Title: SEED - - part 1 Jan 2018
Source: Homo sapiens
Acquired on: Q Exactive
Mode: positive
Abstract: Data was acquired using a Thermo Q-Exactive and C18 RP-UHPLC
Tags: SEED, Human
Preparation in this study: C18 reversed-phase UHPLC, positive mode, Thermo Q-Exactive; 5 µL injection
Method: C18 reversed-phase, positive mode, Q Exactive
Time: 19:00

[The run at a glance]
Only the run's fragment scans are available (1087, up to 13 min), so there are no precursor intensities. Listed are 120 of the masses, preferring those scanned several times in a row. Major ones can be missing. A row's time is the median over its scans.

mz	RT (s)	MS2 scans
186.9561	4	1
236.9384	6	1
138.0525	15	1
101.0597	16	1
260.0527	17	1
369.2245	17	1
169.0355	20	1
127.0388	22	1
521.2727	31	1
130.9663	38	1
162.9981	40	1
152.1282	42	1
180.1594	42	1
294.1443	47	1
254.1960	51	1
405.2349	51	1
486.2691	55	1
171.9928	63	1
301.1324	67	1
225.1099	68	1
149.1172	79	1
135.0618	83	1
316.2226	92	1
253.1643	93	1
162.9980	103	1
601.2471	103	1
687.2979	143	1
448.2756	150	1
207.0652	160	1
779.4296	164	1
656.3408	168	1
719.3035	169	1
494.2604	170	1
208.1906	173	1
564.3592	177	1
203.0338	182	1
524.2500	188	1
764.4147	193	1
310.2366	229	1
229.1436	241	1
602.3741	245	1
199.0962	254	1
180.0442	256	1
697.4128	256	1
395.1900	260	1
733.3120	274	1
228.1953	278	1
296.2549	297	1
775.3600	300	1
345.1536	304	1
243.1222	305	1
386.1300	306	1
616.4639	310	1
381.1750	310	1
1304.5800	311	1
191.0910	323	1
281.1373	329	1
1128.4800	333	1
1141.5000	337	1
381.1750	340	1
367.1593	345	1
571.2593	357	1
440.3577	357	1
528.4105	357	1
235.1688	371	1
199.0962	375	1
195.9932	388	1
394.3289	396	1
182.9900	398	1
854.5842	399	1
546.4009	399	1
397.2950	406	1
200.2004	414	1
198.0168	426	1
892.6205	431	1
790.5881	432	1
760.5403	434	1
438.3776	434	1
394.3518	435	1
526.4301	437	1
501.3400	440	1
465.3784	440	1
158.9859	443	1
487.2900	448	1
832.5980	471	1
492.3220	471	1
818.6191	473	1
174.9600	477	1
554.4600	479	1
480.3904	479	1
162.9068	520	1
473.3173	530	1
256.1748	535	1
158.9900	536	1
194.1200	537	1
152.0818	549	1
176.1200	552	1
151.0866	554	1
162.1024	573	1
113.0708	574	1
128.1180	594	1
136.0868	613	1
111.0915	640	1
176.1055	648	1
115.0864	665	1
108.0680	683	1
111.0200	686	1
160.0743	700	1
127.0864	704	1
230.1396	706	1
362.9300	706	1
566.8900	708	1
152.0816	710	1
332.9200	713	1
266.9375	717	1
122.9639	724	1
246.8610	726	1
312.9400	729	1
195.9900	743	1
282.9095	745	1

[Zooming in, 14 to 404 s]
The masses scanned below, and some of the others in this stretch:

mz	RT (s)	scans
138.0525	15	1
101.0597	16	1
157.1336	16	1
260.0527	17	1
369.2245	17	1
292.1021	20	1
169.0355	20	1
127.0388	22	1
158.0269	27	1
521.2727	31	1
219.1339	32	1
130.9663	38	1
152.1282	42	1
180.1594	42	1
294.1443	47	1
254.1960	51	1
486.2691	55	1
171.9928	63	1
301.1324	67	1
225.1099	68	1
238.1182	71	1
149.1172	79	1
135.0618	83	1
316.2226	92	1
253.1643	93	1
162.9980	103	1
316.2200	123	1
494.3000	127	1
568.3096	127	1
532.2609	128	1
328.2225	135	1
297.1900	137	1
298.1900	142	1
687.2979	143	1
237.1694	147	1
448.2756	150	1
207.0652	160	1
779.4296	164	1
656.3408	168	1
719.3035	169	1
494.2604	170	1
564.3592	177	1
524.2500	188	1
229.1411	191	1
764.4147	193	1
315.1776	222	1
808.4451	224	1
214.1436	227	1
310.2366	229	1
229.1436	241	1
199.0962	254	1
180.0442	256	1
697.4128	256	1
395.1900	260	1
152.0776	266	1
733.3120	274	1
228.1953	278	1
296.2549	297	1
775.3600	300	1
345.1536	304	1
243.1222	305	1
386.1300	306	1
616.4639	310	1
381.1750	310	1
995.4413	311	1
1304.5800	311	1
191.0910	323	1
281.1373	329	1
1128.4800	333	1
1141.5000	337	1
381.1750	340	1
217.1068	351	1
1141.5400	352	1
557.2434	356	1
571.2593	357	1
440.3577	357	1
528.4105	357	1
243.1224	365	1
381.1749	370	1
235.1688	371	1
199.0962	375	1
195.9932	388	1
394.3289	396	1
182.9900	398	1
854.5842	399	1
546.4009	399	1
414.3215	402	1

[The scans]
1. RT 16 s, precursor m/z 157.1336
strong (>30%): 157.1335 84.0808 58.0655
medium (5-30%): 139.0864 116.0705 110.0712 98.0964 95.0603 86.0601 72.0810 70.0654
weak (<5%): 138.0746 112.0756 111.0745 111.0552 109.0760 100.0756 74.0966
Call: Composition C8H17N2O+; not identified further.
Assigned peaks:
58.0655 = C3H8N+ (C5H9NO lost)
70.0654 = C4H8N+ (C4H9NO lost)
72.0810 = C4H10N+ (C4H7NO lost)
84.0808 = C5H10N+ (C3H7NO lost)
86.0601 = C4H8NO+ (C4H9N lost)
95.0603 = C5H7N2+
98.0964 = C6H12N+ (C2H5NO lost)
109.0760 = C6H9N2+
157.1335 = C8H17N2O+ precursor

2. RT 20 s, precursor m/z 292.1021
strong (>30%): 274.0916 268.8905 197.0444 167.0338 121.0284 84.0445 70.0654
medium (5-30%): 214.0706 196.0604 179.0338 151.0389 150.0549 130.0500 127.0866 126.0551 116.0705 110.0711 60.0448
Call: Composition C11H18NO8+; not identified further.
Assigned peaks:
60.0448 = C2H6NO+
70.0654 = C4H8N+
84.0445 = C4H6NO+
116.0705 = C5H10NO2+
121.0284 = C7H5O2+
126.0551 = C6H8NO2+
130.0500 = C5H8NO3+
150.0549 = C8H8NO2+
151.0389 = C8H7O3+
167.0338 = C8H7O4+
179.0338 = C9H7O4+
196.0604 = C9H10NO4+
197.0444 = C9H9O5+
214.0706 = C9H12NO5+ (C2H6O3 lost)
274.0916 = C11H16NO7+ (H2O lost)

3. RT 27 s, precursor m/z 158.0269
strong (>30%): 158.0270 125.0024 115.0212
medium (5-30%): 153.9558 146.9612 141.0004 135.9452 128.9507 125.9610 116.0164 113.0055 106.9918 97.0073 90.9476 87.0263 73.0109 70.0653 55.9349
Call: Composition C6H8NO2S+; not identified further.
Assigned peaks:
70.0653 = C4H8N+ (C2O2S lost)
73.0109 = C3H5S+ (C3H3NO2 lost)
87.0263 = C4H7S+ (C2HNO2 lost)
113.0055 = C5H5OS+ (CH3NO lost)
115.0212 = C5H7OS+ (HNCO lost)
116.0164 = C4H6NOS+ (C2H2O lost)
141.0004 = C6H5O2S+ (NH3 lost)
158.0270 = C6H8NO2S+ precursor

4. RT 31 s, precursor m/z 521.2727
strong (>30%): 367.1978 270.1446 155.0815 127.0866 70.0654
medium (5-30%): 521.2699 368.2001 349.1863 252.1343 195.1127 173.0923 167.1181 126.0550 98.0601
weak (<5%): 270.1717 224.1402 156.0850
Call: Ion C24H37N6O7+, likely [M+H]+ of C24H36N6O7; structure open.
Chance of each structure for C24H36N6O7 [M+H]+:
NCC(=O)N1CCCC1C(=O)N1CCCC1C(=O)N1CCCC1C(=O)N1CCCC1C(=O)NCC(=O)O (in silico) 0.19
O=C(NCC(=O)N1CCCC1C(=O)N1CCCC1C(=O)NCC(=O)N1CCCC1C(=O)O)C1CCCN1 0.11
other 0.70
Assigned peaks:
70.0654 = C4H8N+
98.0601 = C5H8NO+
126.0550 = C6H8NO2+
127.0866 = C6H11N2O+
155.0815 = C7H11N2O2+
167.1181 = C9H15N2O+
173.0923 = C7H13N2O3+
195.1127 = C10H15N2O2+
252.1343 = C12H18N3O3+
270.1446 = C12H20N3O4+
349.1863 = C17H25N4O4+
367.1978 = C17H27N4O5+
521.2699 = C24H37N6O7+ precursor

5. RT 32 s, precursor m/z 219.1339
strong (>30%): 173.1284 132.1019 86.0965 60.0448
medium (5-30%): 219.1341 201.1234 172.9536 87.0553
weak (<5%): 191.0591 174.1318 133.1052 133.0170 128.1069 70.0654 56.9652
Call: C9H18N2O4, seen as [M+H]+. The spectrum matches Serylleucine, CC(C)CC(NC(=O)C(N)CO)C(=O)O (MSI level 2). A positional isomer or stereoisomer could give the same spectrum.
Assigned peaks:
60.0448 = C2H6NO+
70.0654 = C4H8N+
86.0965 = C5H12N+
87.0553 = C3H7N2O+
128.1069 = C7H14NO+ (C2H5NO3 lost)
132.1019 = C6H14NO2+ (C3H5NO2 lost)
173.1284 = C8H17N2O2+ (CH2O2 lost)
201.1234 = C9H17N2O3+ (H2O lost)
219.1341 = C9H19N2O4+ precursor

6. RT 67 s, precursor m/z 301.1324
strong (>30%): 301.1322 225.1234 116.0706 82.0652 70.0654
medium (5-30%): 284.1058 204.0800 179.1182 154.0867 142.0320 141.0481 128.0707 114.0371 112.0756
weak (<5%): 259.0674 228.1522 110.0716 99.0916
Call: Ion C12H21N4O3S+; neutral C12H20N4O3S, RDBE 5; structure open.
Assigned peaks:
70.0654 = C4H8N+
82.0652 = C5H8N+
99.0916 = C5H11N2+
110.0716 = C5H8N3+
112.0756 = C6H10NO+
114.0371 = C5H8NS+
116.0706 = C5H10NO2+
128.0707 = C6H10NO2+
141.0481 = C6H9N2S+
142.0320 = C6H8NOS+
154.0867 = C8H12NO2+
179.1182 = C10H15N2O+
204.0800 = C7H14N3O2S+ (C5H7NO lost)
225.1234 = C11H17N2O3+ (CH4N2S lost)
284.1058 = C12H18N3O3S+ (NH3 lost)
301.1322 = C12H21N4O3S+ precursor

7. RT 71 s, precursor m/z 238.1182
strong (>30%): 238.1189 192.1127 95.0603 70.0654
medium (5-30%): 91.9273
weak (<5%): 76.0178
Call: Ion C11H16N3O3+, likely [M+H]+ of C11H15N3O3; structure open.
Assigned peaks:
70.0654 = C4H8N+
95.0603 = C5H7N2+
192.1127 = C10H14N3O+ (CH2O2 lost)
238.1189 = C11H16N3O3+ precursor

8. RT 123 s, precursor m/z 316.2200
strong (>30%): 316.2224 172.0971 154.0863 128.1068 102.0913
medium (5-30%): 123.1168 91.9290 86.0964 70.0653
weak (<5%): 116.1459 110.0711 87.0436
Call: By mass alone: 102.0913 C5H12NO+, 86.0964 C5H12N+, 70.0653 C4H8N+. No formula scored well. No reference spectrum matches.

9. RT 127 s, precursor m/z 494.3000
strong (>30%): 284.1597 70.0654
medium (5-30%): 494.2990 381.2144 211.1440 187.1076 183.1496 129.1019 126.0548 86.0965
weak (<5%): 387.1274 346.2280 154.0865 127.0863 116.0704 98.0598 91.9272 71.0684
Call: Ion C24H40N5O6+, likely [M+H]+ of C24H39N5O6; structure open. Likely class: Polypeptides.
Assigned peaks:
70.0654 = C4H8N+
86.0965 = C5H12N+
126.0548 = C6H8NO2+
129.1019 = C6H13N2O+
183.1496 = C10H19N2O+
187.1076 = C8H15N2O3+
211.1440 = C11H19N2O2+
284.1597 = C13H22N3O4+
494.2990 = C24H40N5O6+ precursor

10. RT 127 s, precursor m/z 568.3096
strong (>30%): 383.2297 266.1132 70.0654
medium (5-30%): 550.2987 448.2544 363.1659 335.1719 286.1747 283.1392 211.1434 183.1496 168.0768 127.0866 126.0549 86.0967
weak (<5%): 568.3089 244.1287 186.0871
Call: Ion C25H42N7O8+, likely [M+H]+ of C25H41N7O8; structure open.
Assigned peaks:
70.0654 = C4H8N+
86.0967 = C5H12N+
126.0549 = C6H8NO2+
127.0866 = C6H11N2O+
168.0768 = C7H10N3O2+
183.1496 = C10H19N2O+
186.0871 = C7H12N3O3+
211.1434 = C11H19N2O2+
244.1287 = C10H18N3O4+
266.1132 = C12H16N3O4+
286.1747 = C11H22N6O3+•
335.1719 = C16H23N4O4+
363.1659 = C17H23N4O5+
383.2297 = C18H31N4O5+
448.2544 = C22H34N5O5+
550.2987 = C25H40N7O7+ (H2O lost)
568.3089 = C25H42N7O8+ precursor

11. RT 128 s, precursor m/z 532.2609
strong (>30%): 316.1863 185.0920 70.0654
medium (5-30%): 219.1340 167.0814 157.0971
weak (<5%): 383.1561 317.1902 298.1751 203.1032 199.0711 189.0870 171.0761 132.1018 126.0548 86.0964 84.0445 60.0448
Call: Ion C22H38N5O10+, likely [M+H]+ of C22H37N5O10; structure open. Likely class: Polypeptides.
Assigned peaks:
70.0654 = C4H8N+
126.0548 = C6H8NO2+
157.0971 = C7H13N2O2+
167.0814 = C8H11N2O2+
171.0761 = C7H11N2O3+
185.0920 = C8H13N2O3+
219.1340 = C9H19N2O4+
298.1751 = C14H24N3O4+
316.1863 = C14H26N3O5+

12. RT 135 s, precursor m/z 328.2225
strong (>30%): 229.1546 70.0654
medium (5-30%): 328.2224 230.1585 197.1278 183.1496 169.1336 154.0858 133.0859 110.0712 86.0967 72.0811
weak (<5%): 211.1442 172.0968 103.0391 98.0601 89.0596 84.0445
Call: Tentatively Diprotin B, CC(C)CC(NC(=O)C1CCCN1C(=O)C(N)C(C)C)C(=O)O or a related isomer (C16H29N3O4, [M+H]+). Likely class: Carboxylic acids and derivatives.
Chance of each structure for C16H29N3O4 [M+H]+:
Diprotin B, CC(C)CC(NC(=O)C1CCCN1C(=O)C(N)C(C)C)C(=O)O 0.30
CCC(C)C(NC(=O)C1CCCN1C(=O)C(N)C(C)C)C(=O)O 0.11
other 0.59
Assigned peaks:
70.0654 = C4H8N+
72.0811 = C4H10N+
86.0967 = C5H12N+
110.0712 = C5H8N3+
154.0858 = C8H12NO2+
169.1336 = C9H17N2O+
183.1496 = C10H19N2O+
197.1278 = C10H17N2O2+
211.1442 = C11H19N2O2+
229.1546 = C11H21N2O3+ (C5H9NO lost)
328.2224 = C16H30N3O4+ precursor

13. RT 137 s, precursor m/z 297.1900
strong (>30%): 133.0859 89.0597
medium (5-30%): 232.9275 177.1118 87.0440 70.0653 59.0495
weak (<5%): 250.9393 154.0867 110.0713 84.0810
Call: Ion C13H29O7+, likely [M+H]+ of C13H28O7; structure open. Likely class: Organooxygen compounds.
Chance of each structure for C13H28O7 [M+H]+:
hexaethylene glycol monomethyl ether, COCCOCCOCCOCCOCCOCCO 0.19
CC(CO)OCCOCCOCCOCCOCCO (in silico) 0.11
OCCCOCCOCCOCCOCCOCCO 0.10
CC(O)COCCOCCOCCOCCOCCO 0.09
other 0.51
Assigned peaks:
59.0495 = C3H7O+
87.0440 = C4H7O2+
89.0597 = C4H9O2+
133.0859 = C6H13O3+
177.1118 = C8H17O4+

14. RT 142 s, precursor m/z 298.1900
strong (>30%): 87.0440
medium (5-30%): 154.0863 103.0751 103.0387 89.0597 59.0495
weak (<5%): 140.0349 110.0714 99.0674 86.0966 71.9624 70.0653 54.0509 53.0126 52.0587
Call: By mass alone: 103.0751 C5H11O2+, 89.0597 C4H9O2+, 87.0440 C4H7O2+, 59.0495 C3H7O+. No formula scored well. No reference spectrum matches.

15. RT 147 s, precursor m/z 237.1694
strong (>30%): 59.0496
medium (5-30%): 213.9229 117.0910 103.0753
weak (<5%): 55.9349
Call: Ion C11H25O5+, likely [M+H]+ of C11H24O5; structure open. Likely class: Organooxygen compounds.
Assigned peaks:
59.0496 = C3H7O+
103.0753 = C5H11O2+
117.0910 = C6H13O2+

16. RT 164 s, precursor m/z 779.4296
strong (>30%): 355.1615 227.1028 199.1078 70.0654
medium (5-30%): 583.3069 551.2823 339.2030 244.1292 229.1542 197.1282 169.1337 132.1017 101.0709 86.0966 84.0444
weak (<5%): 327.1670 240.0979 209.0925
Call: Ion C36H59N8O11+, likely [M+H]+ of C36H58N8O11; structure open.
Assigned peaks:
70.0654 = C4H8N+
84.0444 = C4H6NO+
86.0966 = C5H12N+
101.0709 = C4H9N2O+
132.1017 = C6H14NO2+
169.1337 = C9H17N2O+
197.1282 = C10H17N2O2+
199.1078 = C9H15N2O3+
227.1028 = C10H15N2O4+
229.1542 = C11H21N2O3+
240.0979 = C10H14N3O4+
244.1292 = C10H18N3O4+
551.2823 = C25H39N6O8+

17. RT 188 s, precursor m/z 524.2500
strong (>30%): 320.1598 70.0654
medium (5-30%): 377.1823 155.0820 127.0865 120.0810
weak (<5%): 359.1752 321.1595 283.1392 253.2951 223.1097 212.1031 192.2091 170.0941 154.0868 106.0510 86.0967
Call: Ion C27H34N5O6+, likely [M+H]+ of C27H33N5O6; structure open.
Chance of each structure for C27H33N5O6 [M+H]+:
NCC(=O)NC(Cc1ccccc1)C(=O)N1CCCC1C(=O)NCC(=O)NC(Cc1ccccc1)C(=O)O (in silico) 0.21
other 0.79
Assigned peaks:
70.0654 = C4H8N+
120.0810 = C8H10N+
127.0865 = C6H11N2O+
154.0868 = C8H12NO2+
155.0820 = C7H11N2O2+
320.1598 = C16H22N3O4+
377.1823 = C18H25N4O5+

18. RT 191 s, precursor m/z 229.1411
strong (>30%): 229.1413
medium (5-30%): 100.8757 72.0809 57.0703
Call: Best ion formula, uncertain: C10H22NaO4+. Another ion of the same compound would help confirm this.

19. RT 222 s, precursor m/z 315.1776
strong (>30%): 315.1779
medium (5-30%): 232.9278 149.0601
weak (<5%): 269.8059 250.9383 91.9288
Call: Composition C14H28NaO6+; not identified further. Another ion of the same compound would help confirm this.
Assigned peaks:
149.0601 = C9H9O2+
315.1779 = C14H28NaO6+ precursor

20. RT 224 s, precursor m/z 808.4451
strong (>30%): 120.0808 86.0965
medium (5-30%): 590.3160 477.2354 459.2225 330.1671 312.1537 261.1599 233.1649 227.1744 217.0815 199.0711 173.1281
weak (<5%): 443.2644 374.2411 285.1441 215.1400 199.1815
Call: Ion C38H62N7O12+, likely [M+H]+ of C38H61N7O12; structure open.
Assigned peaks:
86.0965 = C5H12N+
120.0808 = C8H10N+
173.1281 = C8H17N2O2+
199.0711 = C8H11N2O4+
215.1400 = C10H19N2O3+
217.0815 = C8H13N2O5+
233.1649 = C14H21N2O+
261.1599 = C15H21N2O2+
285.1441 = C13H21N2O5+
477.2354 = C23H33N4O7+

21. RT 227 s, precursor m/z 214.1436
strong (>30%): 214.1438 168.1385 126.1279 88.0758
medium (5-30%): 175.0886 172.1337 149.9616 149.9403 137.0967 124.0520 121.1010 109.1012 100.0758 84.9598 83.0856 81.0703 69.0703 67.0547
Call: Ion C11H20NO3+, likely [M+H]+ of C11H19NO3; structure open.
Chance of each structure for C11H19NO3 [M+H]+:
4-methyl-2-[[(Z)-4-oxopent-2-en-2-yl]amino]pentanoic acid, CC(=O)C=C(C)NC(CC(C)C)C(=O)O 0.28
CCC(C)C(NC(C)=CC(C)=O)C(=O)O (in silico) 0.03
other 0.69
Assigned peaks:
67.0547 = C5H7+
69.0703 = C5H9+
81.0703 = C6H9+
83.0856 = C6H11+
88.0758 = C4H10NO+
100.0758 = C5H10NO+
109.1012 = C8H13+
121.1010 = C9H13+ (C2H7NO3 lost)
126.1279 = C8H16N+ (C3H4O3 lost)
137.0967 = C9H13O+ (C2H7NO2 lost)
168.1385 = C10H18NO+ (CH2O2 lost)
172.1337 = C9H18NO2+ (C2H2O lost)
214.1438 = C11H20NO3+ precursor

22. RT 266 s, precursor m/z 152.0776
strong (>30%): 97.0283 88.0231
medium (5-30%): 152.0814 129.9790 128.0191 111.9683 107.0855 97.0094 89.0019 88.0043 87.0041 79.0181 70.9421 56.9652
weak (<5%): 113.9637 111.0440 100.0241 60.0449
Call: No formula scored well. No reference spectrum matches.

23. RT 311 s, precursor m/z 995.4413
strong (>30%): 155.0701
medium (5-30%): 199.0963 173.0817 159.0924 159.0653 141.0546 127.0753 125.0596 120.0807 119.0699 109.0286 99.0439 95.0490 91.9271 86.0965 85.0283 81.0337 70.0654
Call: By mass alone: 159.0924 C10H11N2+, 159.0653 C7H11O4+, 155.0701 C8H11O3+, 141.0546 C7H9O3+, 127.0753 C7H11O2+, 125.0596 C7H9O2+, 120.0807 C8H10N+, 119.0699 C5H11O3+, 109.0286 C6H5O2+, 99.0439 C5H7O2+, 95.0490 C6H7O+, 86.0965 C5H12N+, 85.0283 C4H5O2+, 81.0337 C5H5O+, 70.0654 C4H8N+. No formula scored well. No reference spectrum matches.

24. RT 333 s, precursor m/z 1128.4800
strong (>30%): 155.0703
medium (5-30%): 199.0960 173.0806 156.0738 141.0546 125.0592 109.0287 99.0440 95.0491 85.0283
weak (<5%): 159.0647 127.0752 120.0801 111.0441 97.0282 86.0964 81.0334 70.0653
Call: By mass alone: 155.0703 C8H11O3+, 141.0546 C7H9O3+, 109.0287 C6H5O2+, 99.0440 C5H7O2+, 95.0491 C6H7O+, 85.0283 C4H5O2+. No formula scored well. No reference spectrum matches.

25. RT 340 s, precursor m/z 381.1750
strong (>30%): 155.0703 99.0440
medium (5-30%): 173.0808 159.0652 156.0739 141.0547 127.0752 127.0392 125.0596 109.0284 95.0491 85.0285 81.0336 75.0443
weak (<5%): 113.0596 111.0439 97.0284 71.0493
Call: Composition C16H29O10+; not identified further.
Assigned peaks:
71.0493 = C4H7O+
75.0443 = C3H7O2+
81.0336 = C5H5O+
85.0285 = C4H5O2+
95.0491 = C6H7O+
99.0440 = C5H7O2+
109.0284 = C6H5O2+
111.0439 = C6H7O2+
113.0596 = C6H9O2+
125.0596 = C7H9O2+
127.0392 = C6H7O3+
127.0752 = C7H11O2+
141.0547 = C7H9O3+
155.0703 = C8H11O3+
159.0652 = C7H11O4+
173.0808 = C8H13O4+

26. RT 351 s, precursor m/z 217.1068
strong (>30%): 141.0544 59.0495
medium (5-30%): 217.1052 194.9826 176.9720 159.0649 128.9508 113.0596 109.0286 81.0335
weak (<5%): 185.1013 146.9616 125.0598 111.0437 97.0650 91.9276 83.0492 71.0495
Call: Composition C10H17O5+; not identified further.
Assigned peaks:
59.0495 = C3H7O+
81.0335 = C5H5O+
109.0286 = C6H5O2+
111.0437 = C6H7O2+
113.0596 = C6H9O2+
125.0598 = C7H9O2+ (C3H8O3 lost)
141.0544 = C7H9O3+ (C3H8O2 lost)
159.0649 = C7H11O4+ (C3H6O lost)
217.1052 = C10H17O5+ precursor

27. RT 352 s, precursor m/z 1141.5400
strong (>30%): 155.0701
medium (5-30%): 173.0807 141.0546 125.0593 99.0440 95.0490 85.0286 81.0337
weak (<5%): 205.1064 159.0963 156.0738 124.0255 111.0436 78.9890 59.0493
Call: By mass alone: 155.0701 C8H11O3+, 141.0546 C7H9O3+, 99.0440 C5H7O2+, 95.0490 C6H7O+, 85.0286 C4H5O2+, 81.0337 C5H5O+. No formula scored well. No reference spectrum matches.

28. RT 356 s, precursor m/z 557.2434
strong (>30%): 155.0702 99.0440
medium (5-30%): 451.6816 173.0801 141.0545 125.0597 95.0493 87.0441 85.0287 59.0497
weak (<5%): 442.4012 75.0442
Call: Ion C23H41O15+, likely [M+H]+ of C23H40O15; structure open.
Assigned peaks:
59.0497 = C3H7O+
75.0442 = C3H7O2+
85.0287 = C4H5O2+
87.0441 = C4H7O2+
95.0493 = C6H7O+
99.0440 = C5H7O2+
125.0597 = C7H9O2+
141.0545 = C7H9O3+
155.0702 = C8H11O3+
173.0801 = C8H13O4+

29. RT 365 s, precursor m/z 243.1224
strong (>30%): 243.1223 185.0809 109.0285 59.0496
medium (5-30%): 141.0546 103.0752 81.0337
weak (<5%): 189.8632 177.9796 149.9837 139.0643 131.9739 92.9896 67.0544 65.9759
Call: Composition C12H19O5+; not identified further.
Assigned peaks:
59.0496 = C3H7O+
81.0337 = C5H5O+
103.0752 = C5H11O2+
109.0285 = C6H5O2+
141.0546 = C7H9O3+
185.0809 = C9H13O4+ (C3H6O lost)
243.1223 = C12H19O5+ precursor

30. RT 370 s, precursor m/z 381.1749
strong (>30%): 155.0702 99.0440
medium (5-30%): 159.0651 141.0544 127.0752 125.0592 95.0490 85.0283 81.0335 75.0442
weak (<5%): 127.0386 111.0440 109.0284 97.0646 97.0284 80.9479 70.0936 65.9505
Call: Composition C16H29O10+; not identified further.
Assigned peaks:
75.0442 = C3H7O2+
81.0335 = C5H5O+
85.0283 = C4H5O2+
95.0490 = C6H7O+
99.0440 = C5H7O2+
109.0284 = C6H5O2+
125.0592 = C7H9O2+
127.0752 = C7H11O2+
141.0544 = C7H9O3+
155.0702 = C8H11O3+
159.0651 = C7H11O4+

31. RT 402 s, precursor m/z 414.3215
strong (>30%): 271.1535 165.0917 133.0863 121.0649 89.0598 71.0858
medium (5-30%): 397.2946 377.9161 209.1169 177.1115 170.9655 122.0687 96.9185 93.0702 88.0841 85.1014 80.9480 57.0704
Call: Composition C23H44NO5+; not identified further.
Assigned peaks:
57.0704 = C4H9+
71.0858 = C5H11+
85.1014 = C6H13+
93.0702 = C7H9+
121.0649 = C8H9O+
165.0917 = C10H13O2+
209.1169 = C12H17O3+
271.1535 = C14H23O5+
397.2946 = C23H41O5+ (NH3 lost)

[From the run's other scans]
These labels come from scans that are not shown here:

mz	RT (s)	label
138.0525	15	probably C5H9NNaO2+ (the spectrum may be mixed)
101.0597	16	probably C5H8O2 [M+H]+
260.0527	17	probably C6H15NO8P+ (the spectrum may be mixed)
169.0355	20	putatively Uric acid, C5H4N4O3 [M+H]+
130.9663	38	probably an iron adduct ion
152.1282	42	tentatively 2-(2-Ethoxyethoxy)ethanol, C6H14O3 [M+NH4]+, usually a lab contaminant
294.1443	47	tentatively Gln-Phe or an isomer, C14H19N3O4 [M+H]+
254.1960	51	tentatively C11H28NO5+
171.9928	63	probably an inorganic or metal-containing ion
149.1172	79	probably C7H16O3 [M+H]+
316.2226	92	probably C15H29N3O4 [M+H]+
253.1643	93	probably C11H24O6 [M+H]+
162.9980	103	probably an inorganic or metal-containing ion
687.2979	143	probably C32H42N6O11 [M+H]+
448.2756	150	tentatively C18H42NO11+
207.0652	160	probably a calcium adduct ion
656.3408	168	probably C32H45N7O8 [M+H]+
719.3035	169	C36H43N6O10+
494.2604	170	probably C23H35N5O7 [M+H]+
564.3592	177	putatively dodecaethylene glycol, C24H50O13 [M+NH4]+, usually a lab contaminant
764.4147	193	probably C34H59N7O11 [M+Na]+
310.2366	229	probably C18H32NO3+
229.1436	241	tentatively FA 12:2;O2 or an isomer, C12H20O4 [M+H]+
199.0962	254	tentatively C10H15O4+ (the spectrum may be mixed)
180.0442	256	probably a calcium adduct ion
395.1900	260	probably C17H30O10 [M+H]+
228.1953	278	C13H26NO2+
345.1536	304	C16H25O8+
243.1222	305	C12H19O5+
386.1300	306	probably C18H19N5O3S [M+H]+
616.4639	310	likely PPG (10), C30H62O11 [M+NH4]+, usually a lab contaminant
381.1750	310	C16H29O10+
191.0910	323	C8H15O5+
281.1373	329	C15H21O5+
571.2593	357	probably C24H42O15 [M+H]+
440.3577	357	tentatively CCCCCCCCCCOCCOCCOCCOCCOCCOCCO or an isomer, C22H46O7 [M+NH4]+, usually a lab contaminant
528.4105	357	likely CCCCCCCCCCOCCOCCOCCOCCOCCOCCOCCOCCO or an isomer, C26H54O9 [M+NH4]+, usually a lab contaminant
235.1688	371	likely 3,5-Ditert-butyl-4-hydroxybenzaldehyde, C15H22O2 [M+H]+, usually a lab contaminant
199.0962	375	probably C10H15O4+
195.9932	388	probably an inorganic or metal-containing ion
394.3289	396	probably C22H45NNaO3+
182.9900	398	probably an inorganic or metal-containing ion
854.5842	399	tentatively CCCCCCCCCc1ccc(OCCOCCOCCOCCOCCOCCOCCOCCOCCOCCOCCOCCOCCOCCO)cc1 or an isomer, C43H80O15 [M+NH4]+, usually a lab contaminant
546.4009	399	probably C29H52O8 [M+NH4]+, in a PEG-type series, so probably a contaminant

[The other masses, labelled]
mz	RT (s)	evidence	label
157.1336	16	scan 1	C8H17N2O+
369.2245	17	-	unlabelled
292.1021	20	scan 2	C11H18NO8+
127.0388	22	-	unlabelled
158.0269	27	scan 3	C6H8NO2S+
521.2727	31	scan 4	probably C24H36N6O7 [M+H]+
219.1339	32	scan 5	putatively Serylleucine or an isomer, C9H18N2O4 [M+H]+
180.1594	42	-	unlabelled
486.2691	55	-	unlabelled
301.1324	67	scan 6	C12H21N4O3S+
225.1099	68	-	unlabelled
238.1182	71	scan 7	probably C11H15N3O3 [M+H]+
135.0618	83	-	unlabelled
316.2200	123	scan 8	unlabelled
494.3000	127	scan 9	probably C24H39N5O6 [M+H]+
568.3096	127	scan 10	probably C25H41N7O8 [M+H]+
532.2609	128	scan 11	probably C22H37N5O10 [M+H]+
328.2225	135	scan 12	tentatively Diprotin B or an isomer, C16H29N3O4 [M+H]+
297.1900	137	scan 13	probably C13H28O7 [M+H]+
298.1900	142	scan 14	unlabelled
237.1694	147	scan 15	probably C11H24O5 [M+H]+
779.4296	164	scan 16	probably C36H58N8O11 [M+H]+
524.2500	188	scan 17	probably C27H33N5O6 [M+H]+
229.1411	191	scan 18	tentatively C10H22NaO4+
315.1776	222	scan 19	probably C14H28NaO6+
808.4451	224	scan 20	probably C38H61N7O12 [M+H]+
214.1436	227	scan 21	probably C11H19NO3 [M+H]+
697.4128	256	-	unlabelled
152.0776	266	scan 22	unlabelled
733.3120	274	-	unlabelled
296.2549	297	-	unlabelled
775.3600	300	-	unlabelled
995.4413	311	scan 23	unlabelled
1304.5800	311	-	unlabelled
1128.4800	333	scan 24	unlabelled
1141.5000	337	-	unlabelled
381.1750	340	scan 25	C16H29O10+
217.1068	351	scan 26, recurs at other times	C10H17O5+ (perhaps background, or a peak's tail)
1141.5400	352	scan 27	unlabelled
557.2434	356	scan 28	probably C23H40O15 [M+H]+
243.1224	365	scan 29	C12H19O5+
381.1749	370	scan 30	C16H29O10+
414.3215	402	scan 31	C23H44NO5+, in a PEG-type series, so probably a contaminant